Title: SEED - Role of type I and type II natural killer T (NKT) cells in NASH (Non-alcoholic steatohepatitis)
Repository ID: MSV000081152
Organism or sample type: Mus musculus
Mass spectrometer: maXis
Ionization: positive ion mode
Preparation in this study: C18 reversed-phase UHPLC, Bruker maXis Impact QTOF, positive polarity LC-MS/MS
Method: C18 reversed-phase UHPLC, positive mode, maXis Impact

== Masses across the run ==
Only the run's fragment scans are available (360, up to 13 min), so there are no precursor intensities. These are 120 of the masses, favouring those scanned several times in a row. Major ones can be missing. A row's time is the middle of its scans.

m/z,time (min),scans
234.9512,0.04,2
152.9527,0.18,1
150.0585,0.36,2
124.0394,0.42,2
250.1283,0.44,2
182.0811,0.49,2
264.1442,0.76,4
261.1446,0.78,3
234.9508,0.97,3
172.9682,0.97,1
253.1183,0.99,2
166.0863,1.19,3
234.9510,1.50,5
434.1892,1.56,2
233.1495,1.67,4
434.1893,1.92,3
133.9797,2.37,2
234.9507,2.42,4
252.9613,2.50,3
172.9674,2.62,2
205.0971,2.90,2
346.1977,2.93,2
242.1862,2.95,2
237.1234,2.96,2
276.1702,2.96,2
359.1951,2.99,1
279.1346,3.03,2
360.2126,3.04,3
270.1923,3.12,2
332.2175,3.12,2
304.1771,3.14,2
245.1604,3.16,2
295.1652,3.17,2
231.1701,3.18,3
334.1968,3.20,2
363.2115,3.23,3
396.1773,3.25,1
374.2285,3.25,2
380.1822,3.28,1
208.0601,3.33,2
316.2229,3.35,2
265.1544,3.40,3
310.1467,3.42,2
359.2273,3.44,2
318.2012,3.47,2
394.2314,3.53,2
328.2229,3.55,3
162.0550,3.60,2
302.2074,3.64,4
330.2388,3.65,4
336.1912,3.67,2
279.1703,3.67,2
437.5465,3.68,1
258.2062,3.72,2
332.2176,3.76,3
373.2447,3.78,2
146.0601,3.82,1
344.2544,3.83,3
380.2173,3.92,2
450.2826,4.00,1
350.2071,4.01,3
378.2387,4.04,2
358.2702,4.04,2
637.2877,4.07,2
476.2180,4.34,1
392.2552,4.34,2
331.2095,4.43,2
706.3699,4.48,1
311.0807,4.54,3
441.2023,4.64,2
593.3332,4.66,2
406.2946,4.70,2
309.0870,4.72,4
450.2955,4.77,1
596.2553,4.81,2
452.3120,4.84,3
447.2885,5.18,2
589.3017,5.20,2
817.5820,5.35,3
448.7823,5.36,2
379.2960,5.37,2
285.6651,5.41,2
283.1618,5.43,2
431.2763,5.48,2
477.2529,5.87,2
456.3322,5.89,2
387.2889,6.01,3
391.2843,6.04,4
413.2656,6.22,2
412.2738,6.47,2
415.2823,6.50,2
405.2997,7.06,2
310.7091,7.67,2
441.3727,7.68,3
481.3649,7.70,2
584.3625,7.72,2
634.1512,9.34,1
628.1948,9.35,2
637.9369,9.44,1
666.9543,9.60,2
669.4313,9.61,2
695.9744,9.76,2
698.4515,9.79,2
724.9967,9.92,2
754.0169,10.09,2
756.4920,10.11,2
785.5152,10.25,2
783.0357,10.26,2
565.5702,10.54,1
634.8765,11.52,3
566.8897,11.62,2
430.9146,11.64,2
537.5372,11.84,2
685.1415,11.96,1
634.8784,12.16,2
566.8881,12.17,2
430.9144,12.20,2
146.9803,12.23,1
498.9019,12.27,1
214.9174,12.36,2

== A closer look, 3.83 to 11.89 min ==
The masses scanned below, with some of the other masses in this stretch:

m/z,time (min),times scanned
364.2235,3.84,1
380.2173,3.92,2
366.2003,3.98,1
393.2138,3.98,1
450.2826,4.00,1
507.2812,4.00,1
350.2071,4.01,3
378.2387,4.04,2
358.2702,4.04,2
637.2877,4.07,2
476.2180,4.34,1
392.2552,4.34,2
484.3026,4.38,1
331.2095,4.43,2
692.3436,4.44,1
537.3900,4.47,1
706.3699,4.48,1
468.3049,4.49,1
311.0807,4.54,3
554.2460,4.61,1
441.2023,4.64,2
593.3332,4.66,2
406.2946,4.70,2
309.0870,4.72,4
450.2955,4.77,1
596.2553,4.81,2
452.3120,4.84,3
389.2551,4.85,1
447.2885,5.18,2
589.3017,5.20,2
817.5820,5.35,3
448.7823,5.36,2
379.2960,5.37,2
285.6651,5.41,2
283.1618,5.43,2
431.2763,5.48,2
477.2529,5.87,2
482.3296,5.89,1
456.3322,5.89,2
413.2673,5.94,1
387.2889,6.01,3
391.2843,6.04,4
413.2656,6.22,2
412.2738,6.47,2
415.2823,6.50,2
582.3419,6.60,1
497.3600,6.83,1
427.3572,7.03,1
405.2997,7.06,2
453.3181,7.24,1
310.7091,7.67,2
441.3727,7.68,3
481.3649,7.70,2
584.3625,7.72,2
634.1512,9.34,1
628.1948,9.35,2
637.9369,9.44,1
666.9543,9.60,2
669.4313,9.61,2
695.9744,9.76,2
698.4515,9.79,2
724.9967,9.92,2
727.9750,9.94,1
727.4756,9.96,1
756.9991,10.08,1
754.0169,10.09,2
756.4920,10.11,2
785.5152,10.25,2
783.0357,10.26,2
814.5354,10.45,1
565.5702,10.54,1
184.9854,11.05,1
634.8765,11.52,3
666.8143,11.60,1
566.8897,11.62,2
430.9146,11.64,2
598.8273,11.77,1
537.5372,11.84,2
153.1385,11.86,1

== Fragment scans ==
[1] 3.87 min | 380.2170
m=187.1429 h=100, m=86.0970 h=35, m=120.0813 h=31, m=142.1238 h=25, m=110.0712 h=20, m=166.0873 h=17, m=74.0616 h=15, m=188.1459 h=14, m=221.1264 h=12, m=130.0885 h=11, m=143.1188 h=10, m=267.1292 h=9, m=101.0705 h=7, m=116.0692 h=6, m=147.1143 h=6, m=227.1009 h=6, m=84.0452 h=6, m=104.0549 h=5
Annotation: The ion is C19H30N3O5+. This scan alone may not settle the call.

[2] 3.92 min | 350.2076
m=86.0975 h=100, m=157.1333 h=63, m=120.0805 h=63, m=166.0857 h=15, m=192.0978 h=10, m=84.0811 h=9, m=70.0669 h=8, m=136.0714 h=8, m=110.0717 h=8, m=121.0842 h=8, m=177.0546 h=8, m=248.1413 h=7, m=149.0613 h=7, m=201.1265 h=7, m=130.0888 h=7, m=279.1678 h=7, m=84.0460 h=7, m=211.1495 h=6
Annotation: The ion is C18H28N3O4+.
Peaks: 84.0811 = C5H10N+; 110.0717 = C5H8N3+; 120.0805 = C8H10N+; 136.0714 = C3H10N3O3+; 157.1333 = C8H17N2O+ loss of C10H11NO3; 166.0857 = C9H12NO2+ loss of C9H16N2O2; 177.0546 = C10H9O3+ loss of C8H19N3O; 192.0978 = C6H14N3O4+ loss of C12H14

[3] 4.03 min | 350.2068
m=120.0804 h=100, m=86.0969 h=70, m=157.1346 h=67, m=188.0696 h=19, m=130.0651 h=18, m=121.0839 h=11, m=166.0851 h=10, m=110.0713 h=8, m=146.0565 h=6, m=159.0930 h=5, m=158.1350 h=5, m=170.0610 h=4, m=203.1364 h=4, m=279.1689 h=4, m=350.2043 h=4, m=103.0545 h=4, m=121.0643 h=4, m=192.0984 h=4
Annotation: Tentatively Ala-Leu-Phe, CC(C)CC(NC(=O)C(C)N)C(=O)NC(Cc1ccccc1)C(=O)O or a related isomer (C18H27N3O4, [M+H]+).
Peaks: 86.0969 = C5H12N+; 110.0713 = C5H8N3+; 120.0804 = C8H10N+; 130.0651 = C9H8N+; 146.0565 = C4H8N3O3+; 157.1346 = C8H17N2O+ loss of C10H11NO3; 170.0610 = C11H8NO+; 350.2043 = precursor
Ranked candidates for C18H27N3O4 [M+H]+: Ala-Leu-Phe, CC(C)CC(NC(=O)C(C)N)C(=O)NC(Cc1ccccc1)C(=O)O 0.06; Ala-Ile-Phe, CCC(C)C(NC(=O)C(C)N)C(=O)NC(Cc1ccccc1)C(=O)O 0.05; Ala-Phe-Leu, CC(C)CC(NC(=O)C(Cc1ccccc1)NC(=O)C(C)N)C(=O)O 0.05; Leu-Ala-Phe, CC(C)CC(N)C(=O)NC(C)C(=O)NC(Cc1ccccc1)C(=O)O 0.04; not listed 0.80

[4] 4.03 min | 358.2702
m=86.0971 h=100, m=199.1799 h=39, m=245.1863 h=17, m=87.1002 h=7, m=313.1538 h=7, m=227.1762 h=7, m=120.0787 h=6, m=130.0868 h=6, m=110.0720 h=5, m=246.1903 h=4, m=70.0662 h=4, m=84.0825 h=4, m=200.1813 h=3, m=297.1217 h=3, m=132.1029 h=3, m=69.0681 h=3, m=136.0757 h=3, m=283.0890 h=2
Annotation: Likely formula C18H35N3O4 ([M+H]+, ion C18H36N3O4+).
Peaks: 86.0971 = C5H12N+; 110.0720 = C5H8N3+; 130.0868 = C6H12NO2+; 199.1799 = C11H23N2O+ loss of C7H13NO3; 227.1762 = C12H23N2O2+ loss of C6H13NO2; 245.1863 = C12H25N2O3+ loss of C6H11NO
Ranked candidates for C18H35N3O4 [M+H]+: Leu-leu-leu, CC(C)CC(N)C(=O)NC(CC(C)C)C(=O)NC(CC(C)C)C(=O)O 0.15; Ile-Ile-Ile, CCC(C)C(N)C(=O)NC(C(=O)NC(C(=O)O)C(C)CC)C(C)CC 0.04; not listed 0.81

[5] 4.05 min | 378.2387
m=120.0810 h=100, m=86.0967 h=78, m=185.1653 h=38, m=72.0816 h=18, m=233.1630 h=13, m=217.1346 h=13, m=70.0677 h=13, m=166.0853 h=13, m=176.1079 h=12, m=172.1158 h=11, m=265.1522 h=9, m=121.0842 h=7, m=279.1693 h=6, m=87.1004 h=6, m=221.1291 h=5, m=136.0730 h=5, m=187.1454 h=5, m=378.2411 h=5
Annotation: Likely formula C20H31N3O4 ([M+H]+, ion C20H32N3O4+). Class: Polypeptides.
Peaks: 72.0816 = C4H10N+; 86.0967 = C5H12N+; 120.0810 = C8H10N+; 176.1079 = C11H14NO+; 185.1653 = C10H21N2O+ loss of C10H11NO3; 217.1346 = C13H17N2O+ loss of C7H15NO3; 221.1291 = C12H17N2O2+ loss of C8H15NO2; 378.2411 = precursor
Ranked candidates for C20H31N3O4 [M+H]+: Val-Leu-Phe, CC(C)CC(NC(=O)C(N)C(C)C)C(=O)NC(Cc1ccccc1)C(=O)O 0.19; Val-Ile-Phe, CCC(C)C(NC(=O)C(N)C(C)C)C(=O)NC(Cc1ccccc1)C(=O)O 0.08; not listed 0.73

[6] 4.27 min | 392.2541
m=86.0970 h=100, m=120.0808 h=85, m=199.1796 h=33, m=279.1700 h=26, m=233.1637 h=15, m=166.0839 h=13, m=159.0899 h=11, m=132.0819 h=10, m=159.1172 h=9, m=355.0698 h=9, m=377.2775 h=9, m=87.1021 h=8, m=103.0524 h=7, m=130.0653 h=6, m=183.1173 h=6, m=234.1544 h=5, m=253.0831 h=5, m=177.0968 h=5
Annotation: Likely formula C21H33N3O4 ([M+H]+, ion C21H34N3O4+). This scan alone may not settle the call.
Peaks: 86.0970 = C5H12N+; 120.0808 = C8H10N+; 130.0653 = C9H8N+; 159.1172 = C12H15+; 183.1173 = C14H15+; 279.1700 = C15H23N2O3+ loss of C6H11NO

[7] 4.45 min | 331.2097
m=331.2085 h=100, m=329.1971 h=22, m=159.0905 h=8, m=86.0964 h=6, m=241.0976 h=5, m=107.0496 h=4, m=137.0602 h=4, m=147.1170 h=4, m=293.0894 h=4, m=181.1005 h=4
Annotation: By mass alone: 147.1170 C11H15+, 107.0496 C7H7O+, 86.0964 C5H12N+.

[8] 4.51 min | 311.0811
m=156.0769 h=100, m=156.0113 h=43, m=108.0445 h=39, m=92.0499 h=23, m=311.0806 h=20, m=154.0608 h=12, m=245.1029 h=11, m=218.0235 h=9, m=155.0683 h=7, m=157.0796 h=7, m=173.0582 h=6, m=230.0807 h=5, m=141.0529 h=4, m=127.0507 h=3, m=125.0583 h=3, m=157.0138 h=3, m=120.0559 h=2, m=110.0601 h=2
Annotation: [M+H]+ of C12H14N4O4S, probably Sulfadimethoxine, COc1cc(NS(=O)(=O)c2ccc(N)cc2)nc(OC)n1. Class: Benzene and substituted derivatives.
Peaks: 92.0499 = C6H6N+; 108.0445 = C6H6NO+; 154.0608 = C6H8N3O2+ loss of C6H7NO2S; 156.0113 = C6H6NO2S+ loss of C6H9N3O2; 156.0769 = C6H10N3O2+ loss of C6H5NO2S; 218.0235 = C6H8N3O4S+ loss of C6H7N; 245.1029 = C12H13N4O2+ loss of H2O2S; 311.0806 = precursor
Ranked candidates for C12H14N4O4S [M+H]+: Sulfadimethoxine, COc1cc(NS(=O)(=O)c2ccc(N)cc2)nc(OC)n1 0.79; sulphamoprine, COc1cc(OC)nc(NS(=O)(=O)c2ccc(N)cc2)n1 0.09; Sulfadoxine, COc1ncnc(NS(=O)(=O)c2ccc(N)cc2)c1OC 0.05; not listed 0.07

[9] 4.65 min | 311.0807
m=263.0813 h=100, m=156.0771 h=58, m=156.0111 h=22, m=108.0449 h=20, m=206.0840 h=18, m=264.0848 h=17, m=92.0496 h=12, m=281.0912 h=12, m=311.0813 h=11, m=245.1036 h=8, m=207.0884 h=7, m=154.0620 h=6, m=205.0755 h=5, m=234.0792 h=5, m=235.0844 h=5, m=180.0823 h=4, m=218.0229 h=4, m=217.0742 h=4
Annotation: The ion is C12H15N4O4S+.

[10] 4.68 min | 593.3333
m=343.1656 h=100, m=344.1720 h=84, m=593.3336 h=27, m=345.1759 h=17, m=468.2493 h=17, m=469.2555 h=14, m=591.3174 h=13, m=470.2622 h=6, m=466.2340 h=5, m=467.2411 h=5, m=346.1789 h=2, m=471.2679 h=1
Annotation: Likely formula C33H44N4O6 ([M+H]+, ion C33H45N4O6+). Class: Tetrapyrroles and derivatives.
Peaks: 343.1656 = C19H23N2O4+; 344.1720 = C19H24N2O4+•; 466.2340 = C26H32N3O5+ loss of C7H13NO; 468.2493 = C26H34N3O5+ loss of C7H11NO; 469.2555 = C26H35N3O5+•; 593.3336 = precursor
Ranked candidates for C33H44N4O6 [M+H]+: CCC1=C(C)C(=O)NC1CC1=NC(=Cc2[nH]c(CC3NC(=O)C(CC)C3C)c(C)c2CCC(=O)O)C(CCC(=O)O)=C1C (in silico) 0.12; CCC=C(C)C(Cc1[nH]c(C=C2N=C(CC3NC(=O)C(C)=C3CC)C(C)=C2CCC(=O)O)c(CCC(=O)O)c1C)NC=O 0.04; not listed 0.84

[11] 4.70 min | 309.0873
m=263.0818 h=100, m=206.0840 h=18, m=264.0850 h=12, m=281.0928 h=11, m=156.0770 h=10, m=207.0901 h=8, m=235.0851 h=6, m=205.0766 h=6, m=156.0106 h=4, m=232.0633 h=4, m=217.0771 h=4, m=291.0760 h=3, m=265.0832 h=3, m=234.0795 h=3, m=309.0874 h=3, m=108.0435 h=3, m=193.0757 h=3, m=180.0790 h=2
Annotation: [M+H]+ of C17H12N2O4, probably Flazin, O=C(O)c1cc2c([nH]c3ccccc32)c(-c2ccc(CO)o2)n1. Class: Harmala alkaloids.
Peaks: 205.0766 = C14H9N2+ loss of C3H4O4; 206.0840 = C14H10N2+•; 263.0818 = C16H11N2O2+ loss of CH2O2; 281.0928 = C16H13N2O3+ loss of CO; 309.0874 = precursor
Ranked candidates for C17H12N2O4 [M+H]+: Flazin, O=C(O)c1cc2c([nH]c3ccccc32)c(-c2ccc(CO)o2)n1 0.80; not listed 0.20

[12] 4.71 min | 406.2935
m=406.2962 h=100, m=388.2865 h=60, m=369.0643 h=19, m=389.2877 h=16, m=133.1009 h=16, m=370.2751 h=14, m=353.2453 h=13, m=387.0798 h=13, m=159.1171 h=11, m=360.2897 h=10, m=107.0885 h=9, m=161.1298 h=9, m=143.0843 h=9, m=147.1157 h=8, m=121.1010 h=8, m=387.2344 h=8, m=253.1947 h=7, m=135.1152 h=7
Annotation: Tentative composition C24H40NO4+. This scan alone may not settle the call.

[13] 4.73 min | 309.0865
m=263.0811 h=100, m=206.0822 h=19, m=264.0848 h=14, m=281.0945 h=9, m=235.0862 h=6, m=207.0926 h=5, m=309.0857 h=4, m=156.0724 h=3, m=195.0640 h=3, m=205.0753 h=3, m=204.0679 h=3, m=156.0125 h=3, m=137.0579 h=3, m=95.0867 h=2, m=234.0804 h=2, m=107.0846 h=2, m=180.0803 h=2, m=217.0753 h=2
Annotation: [M+H]+ of C17H12N2O4, probably Flazin, O=C(O)c1cc2c([nH]c3ccccc32)c(-c2ccc(CO)o2)n1. Class: Harmala alkaloids.
Peaks: 207.0926 = C14H11N2+ loss of C3H2O4; 235.0862 = C15H11N2O+ loss of C2H2O3; 263.0811 = C16H11N2O2+ loss of CH2O2; 309.0857 = precursor
Ranked candidates for C17H12N2O4 [M+H]+: Flazin, O=C(O)c1cc2c([nH]c3ccccc32)c(-c2ccc(CO)o2)n1 0.80; not listed 0.20

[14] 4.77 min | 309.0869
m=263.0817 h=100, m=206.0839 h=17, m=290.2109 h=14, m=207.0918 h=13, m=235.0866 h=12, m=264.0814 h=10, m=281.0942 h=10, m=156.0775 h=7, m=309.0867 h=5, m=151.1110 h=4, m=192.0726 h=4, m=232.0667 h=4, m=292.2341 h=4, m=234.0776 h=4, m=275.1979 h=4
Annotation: [M+H]+ of C17H12N2O4, probably Flazin, O=C(O)c1cc2c([nH]c3ccccc32)c(-c2ccc(CO)o2)n1. Class: Harmala alkaloids.
Peaks: 206.0839 = C14H10N2+•; 207.0918 = C14H11N2+ loss of C3H2O4; 235.0866 = C15H11N2O+ loss of C2H2O3; 263.0817 = C16H11N2O2+ loss of CH2O2; 309.0867 = precursor
Ranked candidates for C17H12N2O4 [M+H]+: Flazin, O=C(O)c1cc2c([nH]c3ccccc32)c(-c2ccc(CO)o2)n1 0.79; not listed 0.21

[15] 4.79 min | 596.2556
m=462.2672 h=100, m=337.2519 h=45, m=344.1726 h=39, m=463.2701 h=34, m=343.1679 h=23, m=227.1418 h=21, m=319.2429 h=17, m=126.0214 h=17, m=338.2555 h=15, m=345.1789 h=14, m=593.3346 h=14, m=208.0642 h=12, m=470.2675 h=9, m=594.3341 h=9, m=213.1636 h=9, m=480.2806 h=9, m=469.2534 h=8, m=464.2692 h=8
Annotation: The ion is C26H46NO10S2+.

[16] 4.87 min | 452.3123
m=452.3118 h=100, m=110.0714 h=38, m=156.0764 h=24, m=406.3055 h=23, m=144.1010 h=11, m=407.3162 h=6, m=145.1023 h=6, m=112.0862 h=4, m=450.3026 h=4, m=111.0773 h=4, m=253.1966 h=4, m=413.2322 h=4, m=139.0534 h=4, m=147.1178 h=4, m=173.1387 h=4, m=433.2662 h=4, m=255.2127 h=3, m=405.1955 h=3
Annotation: Likely formula C24H41N3O5 ([M+H]+, ion C24H42N3O5+). Class: Carboxylic acids and derivatives.
Peaks: 110.0714 = C5H8N3+; 112.0862 = C5H10N3+; 139.0534 = C11H7+; 144.1010 = C7H14NO2+; 147.1178 = C11H15+; 156.0764 = C6H10N3O2+; 406.3055 = C23H40N3O3+ loss of CH2O2; 452.3118 = precursor
Ranked candidates for C24H41N3O5 [M+H]+: O=C(O)CCCCCCCCCCCCCCCCC(=O)NC(Cc1cnc[nH]1)C(=O)O (in silico) 0.12; O=C(CCCCCCCC1OC1CCCCCCCCO)NC(Cc1cnc[nH]1)C(=O)O (in silico) 0.04; not listed 0.84

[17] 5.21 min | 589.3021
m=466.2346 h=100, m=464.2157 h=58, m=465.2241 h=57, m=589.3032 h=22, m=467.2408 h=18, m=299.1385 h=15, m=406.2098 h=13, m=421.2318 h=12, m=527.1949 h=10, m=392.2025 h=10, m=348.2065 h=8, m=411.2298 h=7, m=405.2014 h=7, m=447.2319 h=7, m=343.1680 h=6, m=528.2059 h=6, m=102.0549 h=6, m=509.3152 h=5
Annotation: Likely formula C33H40N4O6 ([M+H]+, ion C33H41N4O6+).

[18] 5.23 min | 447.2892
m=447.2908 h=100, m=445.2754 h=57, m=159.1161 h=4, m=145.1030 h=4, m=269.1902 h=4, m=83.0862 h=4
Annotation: Candidate ion formulas, none certain: C30H39O3+, score 0.69. Assuming C30H39O3+: peaks explained: 269.1902 C19H25O+, 159.1161 C12H15+, 83.0862 C6H11+.

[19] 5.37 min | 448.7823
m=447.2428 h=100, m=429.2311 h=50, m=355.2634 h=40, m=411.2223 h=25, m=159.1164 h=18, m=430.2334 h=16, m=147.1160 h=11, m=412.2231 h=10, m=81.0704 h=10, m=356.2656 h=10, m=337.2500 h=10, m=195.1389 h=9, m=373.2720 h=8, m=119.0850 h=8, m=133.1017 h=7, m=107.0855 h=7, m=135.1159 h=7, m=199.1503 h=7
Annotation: By mass alone: 159.1164 C12H15+, 133.1017 C10H13+, 119.0850 C9H11+, 107.0855 C8H11+, 81.0704 C6H9+.

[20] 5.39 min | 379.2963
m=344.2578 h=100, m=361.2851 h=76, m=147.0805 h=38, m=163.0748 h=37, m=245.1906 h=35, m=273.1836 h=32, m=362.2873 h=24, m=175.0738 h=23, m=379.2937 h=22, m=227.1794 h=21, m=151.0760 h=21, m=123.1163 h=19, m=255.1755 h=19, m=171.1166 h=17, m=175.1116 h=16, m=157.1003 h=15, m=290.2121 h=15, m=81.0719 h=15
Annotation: Tentative composition C22H39N2O3+.
Peaks: 123.1163 = C9H15+; 147.0805 = C10H11O+; 151.0760 = C9H11O2+; 157.1003 = C12H13+; 163.0748 = C10H11O2+; 171.1166 = C13H15+; 175.1116 = C12H15O+; 245.1906 = C17H25O+ loss of C5H14N2O2; 290.2121 = C18H28NO2+ loss of C4H11NO; 344.2578 = C22H34NO2+ loss of H2O + NH3; 361.2851 = C22H37N2O2+ loss of H2O; 379.2937 = precursor

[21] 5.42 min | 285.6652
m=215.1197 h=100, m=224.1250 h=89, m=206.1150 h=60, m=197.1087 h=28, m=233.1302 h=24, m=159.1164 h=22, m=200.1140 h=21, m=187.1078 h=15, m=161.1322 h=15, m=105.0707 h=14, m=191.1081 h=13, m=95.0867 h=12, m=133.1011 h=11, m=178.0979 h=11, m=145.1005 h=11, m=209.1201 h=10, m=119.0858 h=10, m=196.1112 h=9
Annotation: No confident match or formula.

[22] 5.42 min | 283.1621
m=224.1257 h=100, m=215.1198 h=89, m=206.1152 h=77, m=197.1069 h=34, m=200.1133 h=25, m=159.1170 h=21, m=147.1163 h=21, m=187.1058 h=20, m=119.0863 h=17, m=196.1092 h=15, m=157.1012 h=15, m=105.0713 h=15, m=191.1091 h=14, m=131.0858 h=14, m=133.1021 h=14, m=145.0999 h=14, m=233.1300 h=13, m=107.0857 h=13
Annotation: Unknown.

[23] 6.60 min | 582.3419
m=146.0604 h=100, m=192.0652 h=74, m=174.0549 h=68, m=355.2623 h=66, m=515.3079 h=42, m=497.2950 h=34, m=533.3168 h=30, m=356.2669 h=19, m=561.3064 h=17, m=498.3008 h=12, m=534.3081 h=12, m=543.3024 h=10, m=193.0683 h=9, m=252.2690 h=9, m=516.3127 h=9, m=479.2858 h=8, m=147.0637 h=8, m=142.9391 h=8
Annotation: Likely formula C34H47NO7 ([M+H]+, ion C34H48NO7+). This scan alone may not settle the call.
Peaks: 146.0604 = C9H8NO+; 174.0549 = C10H8NO2+; 192.0652 = C10H10NO3+; 252.2690 = C17H34N+; 355.2623 = C24H35O2+
Ranked candidates for C34H47NO7 [M+H]+: CC(CCC(=O)O)C1CCC2C3C(O)CC4CC(OC(=O)CC5C(=O)Nc6ccccc65)CCC4(C)C3CC(O)C12C (in silico) 0.18; not listed 0.82

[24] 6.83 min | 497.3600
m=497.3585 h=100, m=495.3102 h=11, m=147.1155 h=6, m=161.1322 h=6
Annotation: Tentative composition C30H50NaO4+. This scan alone may not settle the call.
Peaks: 161.1322 = C12H17+; 497.3585 = precursor

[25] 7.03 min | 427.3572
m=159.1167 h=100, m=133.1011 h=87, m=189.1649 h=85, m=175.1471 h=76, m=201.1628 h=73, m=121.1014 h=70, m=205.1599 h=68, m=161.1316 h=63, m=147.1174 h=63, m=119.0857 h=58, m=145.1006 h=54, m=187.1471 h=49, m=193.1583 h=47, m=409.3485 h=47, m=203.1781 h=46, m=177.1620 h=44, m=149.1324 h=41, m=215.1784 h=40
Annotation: The ion is C29H47O2+. This scan alone may not settle the call.
Peaks: 119.0857 = C9H11+; 121.1014 = C9H13+; 133.1011 = C10H13+; 145.1006 = C11H13+; 147.1174 = C11H15+; 149.1324 = C11H17+; 159.1167 = C12H15+; 161.1316 = C12H17+; 193.1583 = C13H21O+
Ranked candidates for C29H46O2 [M+H]+: CC1C(=O)CCC2(C)C1CCC1(C)C2CCC2C3C4OCC3(CCC4(C)C)CCC21C 0.05; CC1(C)CCC23CCC4(C)C(CCC5C6(C)CCC(=O)C(C)(C)C6CCC54C)C2C1O3 0.04; CC1(C)CCC2(O)CCC3(C)C(=CCC4C5(C)CCC(=O)C(C)(C)C5CCC43C)C2C1 0.03; not listed 0.88

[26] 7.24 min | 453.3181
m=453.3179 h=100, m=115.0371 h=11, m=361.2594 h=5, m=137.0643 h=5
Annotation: Tentative composition C24H46NaO6+. This scan alone may not settle the call.
Peaks: 115.0371 = C3H8NaO3+; 361.2594 = C19H37O6+ loss of C5H9Na; 453.3179 = precursor
Ranked candidates for C24H46O6 [M+Na]+: Sorbitan stearate, CCCCCCCCCCCCCCCCCC(=O)OCC(O)C1OCC(O)C1O 0.27; CC(C)CCCCCCCCCCCCCCC(=O)OCC(O)C1OCC(O)C1O 0.03; not listed 0.70

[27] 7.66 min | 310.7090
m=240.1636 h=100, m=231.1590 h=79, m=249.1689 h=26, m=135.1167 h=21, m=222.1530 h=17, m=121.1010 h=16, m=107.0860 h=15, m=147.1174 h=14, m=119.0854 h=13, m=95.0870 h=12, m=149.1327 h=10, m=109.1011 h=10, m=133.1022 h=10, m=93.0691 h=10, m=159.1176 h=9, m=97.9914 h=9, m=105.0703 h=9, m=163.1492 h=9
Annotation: By mass alone: 109.1011 C8H13+, 107.0860 C8H11+, 105.0703 C8H9+.

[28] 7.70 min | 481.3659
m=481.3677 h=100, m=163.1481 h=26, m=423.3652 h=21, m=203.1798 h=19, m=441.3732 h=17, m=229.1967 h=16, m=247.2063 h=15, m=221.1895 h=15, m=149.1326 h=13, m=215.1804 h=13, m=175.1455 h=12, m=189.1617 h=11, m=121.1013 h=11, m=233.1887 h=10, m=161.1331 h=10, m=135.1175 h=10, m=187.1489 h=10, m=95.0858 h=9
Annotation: Likely formula C30H50O3 ([M+Na]+, ion C30H50NaO3+).
Peaks: 95.0858 = C7H11+; 121.1013 = C9H13+; 135.1175 = C10H15+; 149.1326 = C11H17+; 161.1331 = C12H17+; 163.1481 = C12H19+; 187.1489 = C14H19+; 203.1798 = C15H23+; 215.1804 = C16H23+; 221.1895 = C15H25O+; 247.2063 = C17H27O+; 441.3732 = C30H49O2+ loss of HNaO; 481.3677 = precursor

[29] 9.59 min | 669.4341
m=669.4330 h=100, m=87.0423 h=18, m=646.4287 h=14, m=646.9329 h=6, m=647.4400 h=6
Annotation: Tentative composition C40H61O8+. This scan alone may not settle the call.

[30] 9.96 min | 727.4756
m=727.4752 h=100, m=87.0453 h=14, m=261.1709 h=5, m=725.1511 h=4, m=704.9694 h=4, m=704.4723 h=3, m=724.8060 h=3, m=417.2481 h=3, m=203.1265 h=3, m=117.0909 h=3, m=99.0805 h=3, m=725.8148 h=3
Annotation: By mass alone: 117.0909 C6H13O2+, 99.0805 C6H11O+.

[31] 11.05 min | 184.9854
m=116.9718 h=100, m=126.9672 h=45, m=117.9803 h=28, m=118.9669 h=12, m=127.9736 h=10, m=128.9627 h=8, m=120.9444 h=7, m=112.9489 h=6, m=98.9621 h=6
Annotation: Reads as inorganic or metal-containing ion.

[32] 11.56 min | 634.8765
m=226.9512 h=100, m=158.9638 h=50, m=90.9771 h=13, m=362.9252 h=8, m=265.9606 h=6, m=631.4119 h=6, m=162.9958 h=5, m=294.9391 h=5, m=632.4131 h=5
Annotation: Reads as salt cluster ion.

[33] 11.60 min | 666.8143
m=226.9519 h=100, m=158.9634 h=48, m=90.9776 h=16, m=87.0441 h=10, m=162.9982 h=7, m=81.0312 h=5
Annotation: Reads as inorganic or metal-containing ion.

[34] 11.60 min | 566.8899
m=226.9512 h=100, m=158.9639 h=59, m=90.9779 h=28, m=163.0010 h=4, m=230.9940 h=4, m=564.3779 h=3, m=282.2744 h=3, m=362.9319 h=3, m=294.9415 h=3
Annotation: Reads as salt cluster ion.

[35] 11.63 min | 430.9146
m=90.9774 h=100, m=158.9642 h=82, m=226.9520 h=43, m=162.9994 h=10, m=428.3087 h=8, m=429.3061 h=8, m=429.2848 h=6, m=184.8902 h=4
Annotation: Reads as salt cluster ion.

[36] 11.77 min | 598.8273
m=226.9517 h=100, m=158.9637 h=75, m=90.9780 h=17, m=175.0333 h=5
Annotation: Reads as inorganic or metal-containing ion.

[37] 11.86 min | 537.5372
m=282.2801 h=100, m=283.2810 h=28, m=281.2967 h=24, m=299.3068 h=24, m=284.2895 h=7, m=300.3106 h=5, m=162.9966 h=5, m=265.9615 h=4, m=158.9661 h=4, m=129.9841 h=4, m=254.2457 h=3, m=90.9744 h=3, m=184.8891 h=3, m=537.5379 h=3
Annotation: Tentative composition C34H69N2O2+. This scan alone may not settle the call.
Peaks: 282.2801 = C18H36NO+; 299.3068 = C18H39N2O+; 537.5379 = precursor
Ranked candidates for C34H68N2O2 [M+H]+: N-[2-(hexadecanoylamino)ethyl]hexadecanamide, CCCCCCCCCCCCCCCC(=O)NCCNC(=O)CCCCCCCCCCCCCCC 0.40; not listed 0.60

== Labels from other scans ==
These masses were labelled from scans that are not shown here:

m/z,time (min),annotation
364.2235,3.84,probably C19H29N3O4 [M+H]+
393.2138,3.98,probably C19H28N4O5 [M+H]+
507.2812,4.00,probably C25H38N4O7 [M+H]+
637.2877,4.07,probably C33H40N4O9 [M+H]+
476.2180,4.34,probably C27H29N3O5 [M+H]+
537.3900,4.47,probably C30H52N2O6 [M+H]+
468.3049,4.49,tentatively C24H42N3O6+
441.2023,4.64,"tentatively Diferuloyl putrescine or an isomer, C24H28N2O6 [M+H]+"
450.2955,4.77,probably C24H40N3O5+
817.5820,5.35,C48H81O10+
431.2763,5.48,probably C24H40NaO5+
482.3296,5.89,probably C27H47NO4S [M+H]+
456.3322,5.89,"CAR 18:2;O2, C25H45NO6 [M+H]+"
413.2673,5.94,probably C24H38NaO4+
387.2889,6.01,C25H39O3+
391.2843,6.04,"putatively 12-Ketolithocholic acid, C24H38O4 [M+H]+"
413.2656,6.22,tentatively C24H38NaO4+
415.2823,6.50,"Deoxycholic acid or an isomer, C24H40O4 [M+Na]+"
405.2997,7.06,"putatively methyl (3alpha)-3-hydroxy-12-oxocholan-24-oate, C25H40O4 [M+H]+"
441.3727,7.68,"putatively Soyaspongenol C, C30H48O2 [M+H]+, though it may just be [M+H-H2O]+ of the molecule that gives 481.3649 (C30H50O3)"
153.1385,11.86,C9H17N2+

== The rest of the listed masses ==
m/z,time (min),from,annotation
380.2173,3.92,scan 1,probably C19H30N3O5+
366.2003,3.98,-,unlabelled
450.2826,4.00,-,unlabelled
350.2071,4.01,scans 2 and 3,"tentatively Ala-Leu-Phe or an isomer, C18H27N3O4 [M+H]+"
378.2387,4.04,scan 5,probably C20H31N3O4 [M+H]+
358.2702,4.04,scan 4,probably C18H35N3O4 [M+H]+
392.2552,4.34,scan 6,probably C21H33N3O4 [M+H]+
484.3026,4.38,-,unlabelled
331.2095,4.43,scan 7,unlabelled
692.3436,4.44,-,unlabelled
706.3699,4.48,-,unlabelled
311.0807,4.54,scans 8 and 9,"likely Sulfadimethoxine, C12H14N4O4S [M+H]+, often an added standard"
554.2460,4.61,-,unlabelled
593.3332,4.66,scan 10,probably C33H44N4O6 [M+H]+
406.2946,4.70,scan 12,tentatively C24H40NO4+
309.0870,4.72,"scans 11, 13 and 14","likely Flazin, C17H12N2O4 [M+H]+"
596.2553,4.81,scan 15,probably C26H46NO10S2+
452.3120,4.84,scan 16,probably C24H41N3O5 [M+H]+
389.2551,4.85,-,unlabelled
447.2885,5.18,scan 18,unlabelled
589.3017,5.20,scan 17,probably C33H40N4O6 [M+H]+
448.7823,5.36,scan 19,unlabelled
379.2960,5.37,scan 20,tentatively C22H39N2O3+
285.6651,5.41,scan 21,unlabelled
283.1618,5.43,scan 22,unlabelled
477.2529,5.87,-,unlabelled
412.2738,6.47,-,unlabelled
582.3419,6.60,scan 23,probably C34H47NO7 [M+H]+
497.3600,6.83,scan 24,tentatively C30H50NaO4+
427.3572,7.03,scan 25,probably C29H47O2+
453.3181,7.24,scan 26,tentatively C24H46NaO6+
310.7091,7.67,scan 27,unlabelled
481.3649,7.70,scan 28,probably C30H50O3 [M+Na]+
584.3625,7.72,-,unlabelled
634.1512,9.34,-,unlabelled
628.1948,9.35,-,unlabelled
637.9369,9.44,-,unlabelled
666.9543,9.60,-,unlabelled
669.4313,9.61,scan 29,tentatively C40H61O8+
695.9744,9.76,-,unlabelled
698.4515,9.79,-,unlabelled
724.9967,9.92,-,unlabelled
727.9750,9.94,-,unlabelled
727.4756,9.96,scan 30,unlabelled
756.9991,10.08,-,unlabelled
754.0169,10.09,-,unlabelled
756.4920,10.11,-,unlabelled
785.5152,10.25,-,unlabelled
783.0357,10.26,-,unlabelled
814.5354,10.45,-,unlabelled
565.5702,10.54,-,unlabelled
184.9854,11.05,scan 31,probably an inorganic or metal-containing ion
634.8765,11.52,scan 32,probably a salt cluster ion
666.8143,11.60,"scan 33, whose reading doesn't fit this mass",unlabelled
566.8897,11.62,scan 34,probably a salt cluster ion
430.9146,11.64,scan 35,probably a salt cluster ion
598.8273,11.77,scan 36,probably an inorganic or metal-containing ion
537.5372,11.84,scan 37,tentatively C34H69N2O2+